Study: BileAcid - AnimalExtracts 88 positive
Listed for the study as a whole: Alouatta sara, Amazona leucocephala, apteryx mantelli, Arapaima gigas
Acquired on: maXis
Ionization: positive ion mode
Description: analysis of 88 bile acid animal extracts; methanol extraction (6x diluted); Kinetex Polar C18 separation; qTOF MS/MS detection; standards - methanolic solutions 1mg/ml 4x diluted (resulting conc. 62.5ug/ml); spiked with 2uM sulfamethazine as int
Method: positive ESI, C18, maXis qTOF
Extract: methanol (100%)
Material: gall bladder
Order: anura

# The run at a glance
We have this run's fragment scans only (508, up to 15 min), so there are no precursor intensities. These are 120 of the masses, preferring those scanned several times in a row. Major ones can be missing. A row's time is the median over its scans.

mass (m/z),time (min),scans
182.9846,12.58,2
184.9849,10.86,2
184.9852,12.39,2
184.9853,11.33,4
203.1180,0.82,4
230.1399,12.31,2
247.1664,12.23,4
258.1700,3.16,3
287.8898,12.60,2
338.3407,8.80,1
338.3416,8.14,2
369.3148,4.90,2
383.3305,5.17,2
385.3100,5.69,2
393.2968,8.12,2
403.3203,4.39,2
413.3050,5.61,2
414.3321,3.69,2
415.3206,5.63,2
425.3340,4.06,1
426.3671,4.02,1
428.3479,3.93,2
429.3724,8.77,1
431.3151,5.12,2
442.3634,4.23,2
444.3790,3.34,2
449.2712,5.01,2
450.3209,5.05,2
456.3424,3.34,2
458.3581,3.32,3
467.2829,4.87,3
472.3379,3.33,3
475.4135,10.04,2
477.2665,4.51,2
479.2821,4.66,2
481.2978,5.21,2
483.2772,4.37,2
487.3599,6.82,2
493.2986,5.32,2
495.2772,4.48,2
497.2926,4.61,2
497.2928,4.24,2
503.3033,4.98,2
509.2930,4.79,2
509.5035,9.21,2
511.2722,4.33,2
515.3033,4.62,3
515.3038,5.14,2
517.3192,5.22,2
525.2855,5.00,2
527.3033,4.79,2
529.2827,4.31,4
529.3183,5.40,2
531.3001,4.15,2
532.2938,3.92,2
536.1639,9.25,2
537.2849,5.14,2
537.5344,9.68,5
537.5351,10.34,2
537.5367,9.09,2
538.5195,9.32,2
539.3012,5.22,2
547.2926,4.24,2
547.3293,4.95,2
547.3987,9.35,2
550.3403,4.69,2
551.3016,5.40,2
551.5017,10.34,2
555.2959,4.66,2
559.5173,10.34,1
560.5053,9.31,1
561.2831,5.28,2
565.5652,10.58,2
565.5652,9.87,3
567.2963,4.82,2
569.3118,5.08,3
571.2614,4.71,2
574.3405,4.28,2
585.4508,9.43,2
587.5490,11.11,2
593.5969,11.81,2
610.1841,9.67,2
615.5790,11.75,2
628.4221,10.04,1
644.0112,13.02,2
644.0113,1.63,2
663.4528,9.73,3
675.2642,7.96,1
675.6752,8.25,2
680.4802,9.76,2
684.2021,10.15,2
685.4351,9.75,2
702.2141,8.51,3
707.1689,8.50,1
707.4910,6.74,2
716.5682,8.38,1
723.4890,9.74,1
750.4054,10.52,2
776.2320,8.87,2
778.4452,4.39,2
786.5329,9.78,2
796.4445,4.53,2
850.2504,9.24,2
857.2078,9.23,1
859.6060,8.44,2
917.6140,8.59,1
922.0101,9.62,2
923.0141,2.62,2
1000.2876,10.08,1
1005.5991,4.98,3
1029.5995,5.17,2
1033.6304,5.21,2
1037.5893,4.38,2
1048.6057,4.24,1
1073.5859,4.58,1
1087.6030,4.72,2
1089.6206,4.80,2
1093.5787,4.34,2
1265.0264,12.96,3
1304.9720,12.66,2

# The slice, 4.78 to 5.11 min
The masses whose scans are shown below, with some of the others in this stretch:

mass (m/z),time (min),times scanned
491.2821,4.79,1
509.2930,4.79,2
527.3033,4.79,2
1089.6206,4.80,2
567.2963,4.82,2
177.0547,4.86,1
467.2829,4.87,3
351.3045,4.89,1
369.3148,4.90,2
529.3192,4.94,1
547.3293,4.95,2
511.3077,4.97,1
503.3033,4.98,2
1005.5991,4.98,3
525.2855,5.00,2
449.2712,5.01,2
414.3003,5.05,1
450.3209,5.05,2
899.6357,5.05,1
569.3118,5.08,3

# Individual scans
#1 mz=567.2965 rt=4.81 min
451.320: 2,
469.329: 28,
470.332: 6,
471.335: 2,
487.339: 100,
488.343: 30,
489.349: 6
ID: C28H48NaO8S+; most likely C28H48O8S as [M+Na]+. No structure assigned. Likely class: Steroids and steroid derivatives.
Peak formulas, by exact mass: 487.339 C28H48NaO5+; 469.329 C28H46NaO4+

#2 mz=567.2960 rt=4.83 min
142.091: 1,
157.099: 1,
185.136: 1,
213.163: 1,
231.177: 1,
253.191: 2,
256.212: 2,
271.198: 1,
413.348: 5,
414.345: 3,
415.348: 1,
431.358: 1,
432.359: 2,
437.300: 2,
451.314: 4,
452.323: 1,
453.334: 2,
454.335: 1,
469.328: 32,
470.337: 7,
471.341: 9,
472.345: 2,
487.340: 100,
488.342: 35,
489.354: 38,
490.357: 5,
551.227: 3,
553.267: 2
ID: C28H48NaO8S+; most likely C28H48O8S as [M+Na]+. No structure assigned. Likely class: Steroids and steroid derivatives.
Peak formulas, by exact mass: 487.340 C28H48NaO5+; 469.328 C28H46NaO4+

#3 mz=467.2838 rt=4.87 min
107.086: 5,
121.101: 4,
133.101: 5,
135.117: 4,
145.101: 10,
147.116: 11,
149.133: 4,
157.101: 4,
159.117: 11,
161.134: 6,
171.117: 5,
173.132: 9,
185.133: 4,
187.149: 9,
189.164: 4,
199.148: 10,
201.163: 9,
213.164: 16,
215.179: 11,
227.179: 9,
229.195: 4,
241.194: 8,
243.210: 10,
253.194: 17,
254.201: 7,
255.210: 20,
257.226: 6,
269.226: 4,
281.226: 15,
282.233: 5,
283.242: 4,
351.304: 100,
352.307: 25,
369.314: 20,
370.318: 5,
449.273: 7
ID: Level 3: related to the [M+H-2H2O]+ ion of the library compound, CC(CCCC(C)(O)COS(=O)(=O)O)C1CCC2C3C(O)CC4CC(O)CCC4(C)C3CC(O)C12C, with -CH2O (-30.0106 Da). 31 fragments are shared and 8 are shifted. Ion formula C26H43O5S+. The scaffold is a hypothesis.
Peak formulas, by exact mass: 449.273 C26H41O4S+; 369.314 C26H41O+; 281.226 C21H29+; 257.226 C19H29+; 255.210 C19H27+; 253.194 C19H25+; 243.210 C18H27+; 241.194 C18H25+; 229.195 C17H25+; 227.179 C17H23+; 215.179 C16H23+; 213.164 C16H21+; 201.163 C15H21+; 199.148 C15H19+; 189.164 C14H21+; 187.149 C14H19+; 185.133 C14H17+; 173.132 C13H17+; 171.117 C13H15+; 159.117 C12H15+; 157.101 C12H13+; 149.133 C11H17+; 147.116 C11H15+; 145.101 C11H13+; 135.117 C10H15+; 133.101 C10H13+; 121.101 C9H13+

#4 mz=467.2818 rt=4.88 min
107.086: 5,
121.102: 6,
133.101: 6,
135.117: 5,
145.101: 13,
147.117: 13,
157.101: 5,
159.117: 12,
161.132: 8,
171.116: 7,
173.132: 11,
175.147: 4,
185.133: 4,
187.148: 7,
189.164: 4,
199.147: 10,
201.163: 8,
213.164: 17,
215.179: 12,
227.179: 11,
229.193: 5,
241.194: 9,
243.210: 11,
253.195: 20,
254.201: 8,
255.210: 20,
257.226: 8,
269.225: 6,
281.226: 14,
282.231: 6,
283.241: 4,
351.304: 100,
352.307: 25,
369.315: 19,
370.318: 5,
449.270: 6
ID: Level 3: related to the [M+H-2H2O]+ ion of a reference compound, CC(CCCC(C)(O)COS(=O)(=O)O)C1CCC2C3C(O)CC4CC(O)CCC4(C)C3CC(O)C12C, with -CH2O (-30.0106 Da). 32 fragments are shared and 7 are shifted. That gives C26H43O5S+. The formula is firmer than the structure.
Peak formulas, by exact mass: 449.270 C26H41O4S+; 369.315 C26H41O+; 281.226 C21H29+; 257.226 C19H29+; 255.210 C19H27+; 253.195 C19H25+; 243.210 C18H27+; 241.194 C18H25+; 227.179 C17H23+; 215.179 C16H23+; 213.164 C16H21+; 201.163 C15H21+; 199.147 C15H19+; 189.164 C14H21+; 187.148 C14H19+; 185.133 C14H17+; 175.147 C13H19+; 173.132 C13H17+; 171.116 C13H15+; 161.132 C12H17+; 159.117 C12H15+; 157.101 C12H13+; 147.117 C11H15+; 145.101 C11H13+; 135.117 C10H15+; 133.101 C10H13+; 121.102 C9H13+; 107.086 C8H11+

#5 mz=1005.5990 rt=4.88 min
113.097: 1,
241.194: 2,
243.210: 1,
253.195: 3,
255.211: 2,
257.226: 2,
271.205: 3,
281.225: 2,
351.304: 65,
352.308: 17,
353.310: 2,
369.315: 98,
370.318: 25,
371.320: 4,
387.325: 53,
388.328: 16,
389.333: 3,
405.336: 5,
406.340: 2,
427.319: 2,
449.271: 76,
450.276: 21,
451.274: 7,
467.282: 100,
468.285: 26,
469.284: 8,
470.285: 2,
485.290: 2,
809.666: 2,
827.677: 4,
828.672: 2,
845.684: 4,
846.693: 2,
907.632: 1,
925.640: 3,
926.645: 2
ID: C52H93O14S2+; most likely C26H46O7S as [2M+H]+. No structure assigned. This ion alone may not settle the call.
Peak formulas, by exact mass: 467.282 C26H43O5S+; 449.271 C26H41O4S+; 405.336 C26H45O3+; 387.325 C26H43O2+; 369.315 C26H41O+; 351.304 C26H39+

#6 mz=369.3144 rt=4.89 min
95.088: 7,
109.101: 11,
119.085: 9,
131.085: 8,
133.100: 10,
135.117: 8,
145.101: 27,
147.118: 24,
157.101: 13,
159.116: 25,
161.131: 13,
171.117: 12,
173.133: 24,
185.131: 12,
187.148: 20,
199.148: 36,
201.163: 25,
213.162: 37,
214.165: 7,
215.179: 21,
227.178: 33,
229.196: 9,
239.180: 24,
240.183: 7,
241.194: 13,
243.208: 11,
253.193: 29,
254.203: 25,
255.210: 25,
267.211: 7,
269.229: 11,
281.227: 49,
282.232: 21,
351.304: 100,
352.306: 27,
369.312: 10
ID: C26H41O+; most likely C26H44O3 as [M+H-2H2O]+. No structure assigned. Likely class: Steroids and steroid derivatives.
Structure candidates for C26H44O3 [M+H-2H2O]+, most likely first: C=C(C)CCC(C)C1CCC2C3C(O)CC4CC(O)CCC4(C)C3CC(O)C12C (20%); C=CCCCC(C)C1CCC2C3C(O)CC4CC(O)CCC4(C)C3CC(O)C12C (in silico) (11%); not listed (69%)
Peak formulas, by exact mass: 369.312 C26H41O+ precursor; 351.304 C26H39+; 281.227 C21H29+; 255.210 C19H27+; 254.203 C19H26+•; 241.194 C18H25+; 239.180 C18H23+; 229.196 C17H25+; 215.179 C16H23+; 201.163 C15H21+; 199.148 C15H19+; 187.148 C14H19+; 173.133 C13H17+; 171.117 C13H15+; 159.116 C12H15+; 157.101 C12H13+; 147.118 C11H15+; 145.101 C11H13+; 135.117 C10H15+; 133.100 C10H13+; 131.085 C10H11+; 119.085 C9H11+; 109.101 C8H13+

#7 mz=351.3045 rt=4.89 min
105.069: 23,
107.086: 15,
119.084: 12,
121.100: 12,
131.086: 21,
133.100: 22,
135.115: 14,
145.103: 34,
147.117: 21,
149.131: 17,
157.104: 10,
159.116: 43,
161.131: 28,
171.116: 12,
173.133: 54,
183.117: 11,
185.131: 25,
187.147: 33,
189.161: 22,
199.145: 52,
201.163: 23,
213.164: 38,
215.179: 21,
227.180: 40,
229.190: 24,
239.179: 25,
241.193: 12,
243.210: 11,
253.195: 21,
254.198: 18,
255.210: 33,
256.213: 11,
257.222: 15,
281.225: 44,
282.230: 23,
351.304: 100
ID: Composition C26H39+; not identified further. Likely class: Steroids and steroid derivatives.
Peak formulas, by exact mass: 351.304 C26H39+ precursor; 281.225 C21H29+; 255.210 C19H27+; 253.195 C19H25+; 243.210 C18H27+; 239.179 C18H23+; 215.179 C16H23+; 213.164 C16H21+; 201.163 C15H21+; 187.147 C14H19+; 183.117 C14H15+; 173.133 C13H17+; 171.116 C13H15+; 159.116 C12H15+; 147.117 C11H15+; 133.100 C10H13+; 131.086 C10H11+; 107.086 C8H11+; 105.069 C8H9+

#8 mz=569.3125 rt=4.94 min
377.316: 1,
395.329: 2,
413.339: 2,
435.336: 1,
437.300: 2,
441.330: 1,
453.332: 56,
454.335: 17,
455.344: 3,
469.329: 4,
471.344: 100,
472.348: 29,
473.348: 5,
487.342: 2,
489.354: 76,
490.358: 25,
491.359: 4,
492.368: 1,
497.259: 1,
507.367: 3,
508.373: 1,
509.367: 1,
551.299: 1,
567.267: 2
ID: C28H50NaO8S+; most likely C28H50O8S as [M+Na]+. No structure assigned. Likely class: Steroids and steroid derivatives.
Peak formulas, by exact mass: 489.354 C28H50NaO5+; 471.344 C28H48NaO4+

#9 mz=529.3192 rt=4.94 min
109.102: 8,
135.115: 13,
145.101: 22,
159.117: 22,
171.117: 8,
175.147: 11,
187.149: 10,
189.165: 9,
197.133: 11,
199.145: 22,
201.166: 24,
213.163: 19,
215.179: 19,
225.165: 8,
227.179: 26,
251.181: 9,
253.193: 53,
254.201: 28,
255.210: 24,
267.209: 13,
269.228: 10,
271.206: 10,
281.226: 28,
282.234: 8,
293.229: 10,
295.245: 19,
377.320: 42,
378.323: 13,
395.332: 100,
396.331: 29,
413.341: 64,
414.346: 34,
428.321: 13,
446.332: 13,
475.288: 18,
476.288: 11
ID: Composition C28H49O7S+; not identified further.

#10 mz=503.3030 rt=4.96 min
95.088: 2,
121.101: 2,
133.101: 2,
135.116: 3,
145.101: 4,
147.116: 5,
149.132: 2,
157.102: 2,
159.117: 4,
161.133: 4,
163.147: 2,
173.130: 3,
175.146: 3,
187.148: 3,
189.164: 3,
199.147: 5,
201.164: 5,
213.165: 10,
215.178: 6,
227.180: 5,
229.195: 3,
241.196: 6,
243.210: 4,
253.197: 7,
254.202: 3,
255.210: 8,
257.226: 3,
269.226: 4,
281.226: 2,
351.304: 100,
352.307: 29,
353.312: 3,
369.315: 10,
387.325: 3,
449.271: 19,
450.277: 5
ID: Comes out with scan 5, and together they fit one molecule, C26H46O7S, as [2M+H]+ there and [M+H]+ here. That would make the ion C26H47O7S+.

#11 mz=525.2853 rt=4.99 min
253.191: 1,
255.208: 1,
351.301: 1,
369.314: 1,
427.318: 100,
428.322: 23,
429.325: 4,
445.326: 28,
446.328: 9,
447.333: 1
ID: C26H46NaO7S+; most likely C26H46O7S as [M+Na]+. No structure assigned. Likely class: Steroids and steroid derivatives.
Peak formulas, by exact mass: 427.318 C26H44NaO3+

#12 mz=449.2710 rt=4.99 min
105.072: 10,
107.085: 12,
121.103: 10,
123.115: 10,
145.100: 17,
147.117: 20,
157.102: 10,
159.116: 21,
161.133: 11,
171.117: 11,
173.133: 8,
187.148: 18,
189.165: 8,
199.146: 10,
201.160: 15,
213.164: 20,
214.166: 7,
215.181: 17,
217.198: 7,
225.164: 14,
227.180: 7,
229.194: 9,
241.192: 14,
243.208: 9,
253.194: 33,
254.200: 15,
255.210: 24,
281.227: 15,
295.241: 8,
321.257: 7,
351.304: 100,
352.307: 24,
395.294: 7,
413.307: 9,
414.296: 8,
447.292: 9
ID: Ion formula probably C26H41O4S+.
Peak formulas, by exact mass: 351.304 C26H39+; 321.257 C24H33+; 295.241 C22H31+; 255.210 C19H27+; 253.194 C19H25+; 229.194 C17H25+; 227.180 C17H23+; 225.164 C17H21+; 217.198 C13H29S+; 213.164 C16H21+; 187.148 C14H19+; 173.133 C13H17+; 171.117 C13H15+; 161.133 C12H17+; 159.116 C12H15+; 157.102 C12H13+; 147.117 C11H15+; 107.085 C8H11+

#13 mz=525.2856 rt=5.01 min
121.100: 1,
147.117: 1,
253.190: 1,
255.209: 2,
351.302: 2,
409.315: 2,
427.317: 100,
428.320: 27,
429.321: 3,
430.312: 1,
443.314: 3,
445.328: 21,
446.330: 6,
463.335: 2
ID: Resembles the [M+Na]+ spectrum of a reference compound (CC(CCC(CCO)OS(=O)(=O)O)C1CCC2C3C(O)CC4CC(O)CCC4(C)C3CC(O)C12C, m/z 541.2806); the precursor differs by -O. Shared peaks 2, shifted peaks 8. That gives C26H46O7S ([M+Na]+). Suggests one oxygen fewer (a deoxy form). Treat the relationship as a lead only.
Peak formulas, by exact mass: 445.328 C26H46NaO4+; 443.314 C26H44NaO4+; 427.317 C26H44NaO3+

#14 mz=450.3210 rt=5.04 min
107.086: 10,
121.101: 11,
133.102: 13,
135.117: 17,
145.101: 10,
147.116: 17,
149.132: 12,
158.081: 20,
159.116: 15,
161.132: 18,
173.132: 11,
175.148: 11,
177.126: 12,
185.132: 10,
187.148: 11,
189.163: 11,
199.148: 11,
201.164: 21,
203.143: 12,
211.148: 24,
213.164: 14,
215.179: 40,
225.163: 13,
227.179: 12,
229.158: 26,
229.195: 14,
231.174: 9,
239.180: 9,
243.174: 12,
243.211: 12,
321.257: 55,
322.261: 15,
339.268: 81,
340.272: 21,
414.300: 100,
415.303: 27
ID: Composition C26H44NO5+; not identified further. Likely class: Steroids and steroid derivatives. May be an in-source fragment.
Peak formulas, by exact mass: 414.300 C26H40NO3+; 339.268 C24H35O+; 321.257 C24H33+; 243.211 C18H27+; 243.174 C17H23O+; 239.180 C18H23+; 231.174 C16H23O+; 229.195 C17H25+; 229.158 C16H21O+; 227.179 C17H23+; 225.163 C17H21+; 215.179 C16H23+; 213.164 C16H21+; 211.148 C16H19+; 203.143 C14H19O+; 201.164 C15H21+; 199.148 C15H19+; 189.163 C14H21+; 187.148 C14H19+; 185.132 C14H17+; 177.126 C12H17O+; 175.148 C13H19+; 173.132 C13H17+; 161.132 C12H17+; 159.116 C12H15+; 158.081 C7H12NO3+; 149.132 C11H17+; 147.116 C11H15+; 145.101 C11H13+; 135.117 C10H15+; 133.102 C10H13+; 121.101 C9H13+; 107.086 C8H11+

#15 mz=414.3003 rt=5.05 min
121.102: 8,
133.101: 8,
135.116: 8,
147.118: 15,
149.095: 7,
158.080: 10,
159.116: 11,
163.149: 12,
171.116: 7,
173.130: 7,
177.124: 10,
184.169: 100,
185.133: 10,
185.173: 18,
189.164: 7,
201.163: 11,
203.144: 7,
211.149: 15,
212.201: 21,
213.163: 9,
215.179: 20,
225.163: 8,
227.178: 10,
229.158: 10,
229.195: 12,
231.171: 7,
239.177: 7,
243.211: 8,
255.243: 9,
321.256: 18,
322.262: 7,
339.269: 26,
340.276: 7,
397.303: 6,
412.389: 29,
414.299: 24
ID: Composition C26H40NO3+; not identified further. May be an in-source fragment.
Peak formulas, by exact mass: 414.299 C26H40NO3+ precursor; 339.269 C24H35O+; 321.256 C24H33+; 243.211 C18H27+; 229.195 C17H25+; 229.158 C16H21O+; 225.163 C17H21+; 215.179 C16H23+; 213.163 C16H21+; 212.201 C13H26NO+; 201.163 C15H21+; 189.164 C14H21+; 184.169 C11H22NO+; 171.116 C13H15+; 159.116 C12H15+; 158.080 C7H12NO3+; 149.095 C10H13O+; 135.116 C10H15+; 133.101 C10H13+

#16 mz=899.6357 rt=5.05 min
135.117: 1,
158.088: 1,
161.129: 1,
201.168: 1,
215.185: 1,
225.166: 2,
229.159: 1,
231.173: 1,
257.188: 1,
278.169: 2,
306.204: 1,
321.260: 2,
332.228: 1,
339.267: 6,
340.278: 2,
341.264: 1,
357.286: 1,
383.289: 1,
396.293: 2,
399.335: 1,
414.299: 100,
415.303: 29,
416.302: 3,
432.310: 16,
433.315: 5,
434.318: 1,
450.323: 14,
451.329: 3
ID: Composition C52H87N2O10+; not identified further. Likely class: Steroids and steroid derivatives.
Peak formulas, by exact mass: 450.323 C29H42N2O2+•; 432.310 C26H42NO4+; 414.299 C26H40NO3+; 339.267 C24H35O+

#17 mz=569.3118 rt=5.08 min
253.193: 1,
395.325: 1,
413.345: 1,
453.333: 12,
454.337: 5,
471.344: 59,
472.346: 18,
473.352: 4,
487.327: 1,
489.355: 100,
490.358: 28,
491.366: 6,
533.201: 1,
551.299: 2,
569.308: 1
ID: C28H50NaO8S+; most likely C28H50O8S as [M+Na]+. No structure assigned. Likely class: Steroids and steroid derivatives.
Peak formulas, by exact mass: 569.308 C28H50NaO8S+ precursor; 489.355 C28H50NaO5+; 471.344 C28H48NaO4+

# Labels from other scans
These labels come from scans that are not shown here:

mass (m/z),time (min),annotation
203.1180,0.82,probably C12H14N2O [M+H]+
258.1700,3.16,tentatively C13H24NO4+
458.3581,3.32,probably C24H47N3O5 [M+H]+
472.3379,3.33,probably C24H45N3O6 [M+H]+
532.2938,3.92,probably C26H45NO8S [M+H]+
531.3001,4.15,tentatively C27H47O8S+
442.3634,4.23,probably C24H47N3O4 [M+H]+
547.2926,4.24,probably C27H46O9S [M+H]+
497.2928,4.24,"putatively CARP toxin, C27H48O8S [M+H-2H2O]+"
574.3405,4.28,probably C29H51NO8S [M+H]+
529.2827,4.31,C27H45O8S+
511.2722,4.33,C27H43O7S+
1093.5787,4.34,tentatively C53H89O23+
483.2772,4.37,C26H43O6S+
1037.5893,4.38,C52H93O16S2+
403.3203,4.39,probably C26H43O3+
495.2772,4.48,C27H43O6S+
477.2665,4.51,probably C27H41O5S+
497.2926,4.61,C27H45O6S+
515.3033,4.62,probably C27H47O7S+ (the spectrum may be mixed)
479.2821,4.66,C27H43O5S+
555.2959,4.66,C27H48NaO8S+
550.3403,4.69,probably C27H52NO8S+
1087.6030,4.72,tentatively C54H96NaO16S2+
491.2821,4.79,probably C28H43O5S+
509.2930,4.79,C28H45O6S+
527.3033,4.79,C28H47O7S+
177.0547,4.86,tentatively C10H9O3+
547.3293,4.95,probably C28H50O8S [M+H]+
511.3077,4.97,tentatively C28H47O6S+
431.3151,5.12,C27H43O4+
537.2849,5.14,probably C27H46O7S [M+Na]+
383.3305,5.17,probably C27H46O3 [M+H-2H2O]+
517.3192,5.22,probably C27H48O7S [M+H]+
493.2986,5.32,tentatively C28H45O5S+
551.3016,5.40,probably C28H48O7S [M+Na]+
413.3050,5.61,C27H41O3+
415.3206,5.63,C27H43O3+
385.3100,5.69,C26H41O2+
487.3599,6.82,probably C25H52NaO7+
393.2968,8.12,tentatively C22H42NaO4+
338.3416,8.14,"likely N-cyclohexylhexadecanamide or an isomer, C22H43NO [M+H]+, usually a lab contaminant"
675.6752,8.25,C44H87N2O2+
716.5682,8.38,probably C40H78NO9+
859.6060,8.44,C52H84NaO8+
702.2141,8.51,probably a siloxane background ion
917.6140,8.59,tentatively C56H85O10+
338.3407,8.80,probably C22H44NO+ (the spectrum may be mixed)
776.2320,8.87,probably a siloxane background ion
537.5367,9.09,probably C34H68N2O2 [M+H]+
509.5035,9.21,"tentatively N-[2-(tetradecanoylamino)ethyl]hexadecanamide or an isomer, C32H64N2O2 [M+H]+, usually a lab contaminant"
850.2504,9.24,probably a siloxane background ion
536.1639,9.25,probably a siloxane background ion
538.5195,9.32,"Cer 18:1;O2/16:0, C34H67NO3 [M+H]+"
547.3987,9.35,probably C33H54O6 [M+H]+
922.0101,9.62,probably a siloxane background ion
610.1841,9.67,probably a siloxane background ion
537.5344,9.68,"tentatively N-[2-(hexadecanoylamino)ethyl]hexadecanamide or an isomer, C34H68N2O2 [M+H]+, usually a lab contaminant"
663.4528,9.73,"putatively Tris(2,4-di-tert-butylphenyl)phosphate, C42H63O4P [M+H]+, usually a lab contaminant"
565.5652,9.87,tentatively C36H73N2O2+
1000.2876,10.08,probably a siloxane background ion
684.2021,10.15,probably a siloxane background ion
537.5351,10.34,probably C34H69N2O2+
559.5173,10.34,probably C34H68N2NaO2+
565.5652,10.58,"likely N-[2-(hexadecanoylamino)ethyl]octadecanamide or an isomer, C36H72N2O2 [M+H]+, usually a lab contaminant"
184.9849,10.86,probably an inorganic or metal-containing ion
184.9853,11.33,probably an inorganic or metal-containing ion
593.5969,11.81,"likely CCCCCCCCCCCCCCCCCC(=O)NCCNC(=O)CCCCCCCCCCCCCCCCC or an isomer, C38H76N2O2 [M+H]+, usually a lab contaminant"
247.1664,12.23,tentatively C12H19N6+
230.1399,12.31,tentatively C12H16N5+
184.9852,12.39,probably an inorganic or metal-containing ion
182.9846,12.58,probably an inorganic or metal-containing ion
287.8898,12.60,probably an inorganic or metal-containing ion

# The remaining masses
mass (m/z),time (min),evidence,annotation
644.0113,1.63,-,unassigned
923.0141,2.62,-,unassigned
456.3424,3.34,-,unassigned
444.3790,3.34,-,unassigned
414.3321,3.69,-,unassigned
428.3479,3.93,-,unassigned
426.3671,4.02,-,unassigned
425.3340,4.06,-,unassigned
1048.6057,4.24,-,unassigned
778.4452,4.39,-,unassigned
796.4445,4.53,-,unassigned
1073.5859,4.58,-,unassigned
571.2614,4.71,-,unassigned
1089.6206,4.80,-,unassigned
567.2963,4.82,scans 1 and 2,probably C28H48O8S [M+Na]+
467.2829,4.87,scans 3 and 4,C26H43O5S+
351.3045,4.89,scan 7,C26H39+
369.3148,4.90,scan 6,probably C26H44O3 [M+H-2H2O]+
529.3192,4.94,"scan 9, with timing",probably [M+H-H2O]+ of the molecule that gives 547.3293 (C28H50O8S)
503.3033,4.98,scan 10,probably C26H46O7S [M+H]+ (the spectrum may be mixed)
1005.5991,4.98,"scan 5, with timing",probably [2M+H]+ of the molecule that gives 503.3033 (C26H46O7S)
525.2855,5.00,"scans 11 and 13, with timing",probably [M+Na]+ of the molecule that gives 503.3033 (C26H46O7S)
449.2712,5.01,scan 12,tentatively C26H41O4S+
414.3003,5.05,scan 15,C26H40NO3+
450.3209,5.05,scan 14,C26H44NO5+
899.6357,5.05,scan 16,C52H87N2O10+
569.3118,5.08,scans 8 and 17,probably C28H50O8S [M+Na]+
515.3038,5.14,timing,probably [M+H]+ of the molecule that gives 537.2849 (C27H46O7S)
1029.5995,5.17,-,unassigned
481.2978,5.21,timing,probably [M+H-2H2O]+ of the molecule that gives 517.3192 (C27H48O7S)
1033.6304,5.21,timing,probably [2M+H]+ of the molecule that gives 517.3192 (C27H48O7S)
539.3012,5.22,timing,probably [M+Na]+ of the molecule that gives 517.3192 (C27H48O7S)
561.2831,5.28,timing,probably [M+2Na-H]+ of the molecule that gives 517.3192 (C27H48O7S)
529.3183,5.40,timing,probably [M+H]+ of the molecule that gives 551.3016 (C28H48O7S)
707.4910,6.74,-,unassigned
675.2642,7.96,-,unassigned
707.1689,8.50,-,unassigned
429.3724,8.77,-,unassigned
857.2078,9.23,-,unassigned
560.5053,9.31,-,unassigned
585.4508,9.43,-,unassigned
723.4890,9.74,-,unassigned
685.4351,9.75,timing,"probably [M+Na]+ of the molecule that gives 663.4528 (putatively Tris(2,4-di-tert-butylphenyl)phosphate), usually a lab contaminant"
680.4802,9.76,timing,"probably [M+NH4]+ of the molecule that gives 663.4528 (putatively Tris(2,4-di-tert-butylphenyl)phosphate), usually a lab contaminant"
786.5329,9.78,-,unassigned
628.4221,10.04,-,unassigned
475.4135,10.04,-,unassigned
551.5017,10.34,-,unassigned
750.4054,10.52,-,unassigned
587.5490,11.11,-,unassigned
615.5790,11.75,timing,"probably [M+Na]+ of the molecule that gives 593.5969 (C38H76N2O2), usually a lab contaminant"
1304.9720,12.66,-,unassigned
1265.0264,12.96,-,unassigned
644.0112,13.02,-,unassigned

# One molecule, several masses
- At 4.95 min, 2 masses probably come from one molecule, C28H50O8S: 547.3293 [M+H]+ and 529.3192 [M+H-H2O]+.
- At 4.98 min, 3 masses probably come from one molecule, C26H46O7S: 503.3033 [M+H]+, 525.2855 [M+Na]+ and 1005.5991 [2M+H]+.
- At 5.14 min, 2 masses probably come from one molecule, C27H46O7S: 537.2849 [M+Na]+ and 515.3038 [M+H]+.
- At 5.22 min, 5 masses probably come from one molecule, C27H48O7S: 517.3192 [M+H]+, 539.3012 [M+Na]+, 481.2978 [M+H-2H2O]+, 561.2831 [M+2Na-H]+ and 1033.6304 [2M+H]+.
- At 5.40 min, 2 masses probably come from one molecule, C28H48O7S: 551.3016 [M+Na]+ and 529.3183 [M+H]+.
- At 9.73 min, 3 masses probably come from one molecule, putatively Tris(2,4-di-tert-butylphenyl)phosphate (C42H63O4P), usually a lab contaminant: 663.4528 [M+H]+, 685.4351 [M+Na]+ and 680.4802 [M+NH4]+.
- At 11.81 min, 2 masses probably come from one molecule, likely CCCCCCCCCCCCCCCCCC(=O)NCCNC(=O)CCCCCCCCCCCCCCCCC or an isomer (C38H76N2O2), usually a lab contaminant: 593.5969 [M+H]+ and 615.5790 [M+Na]+.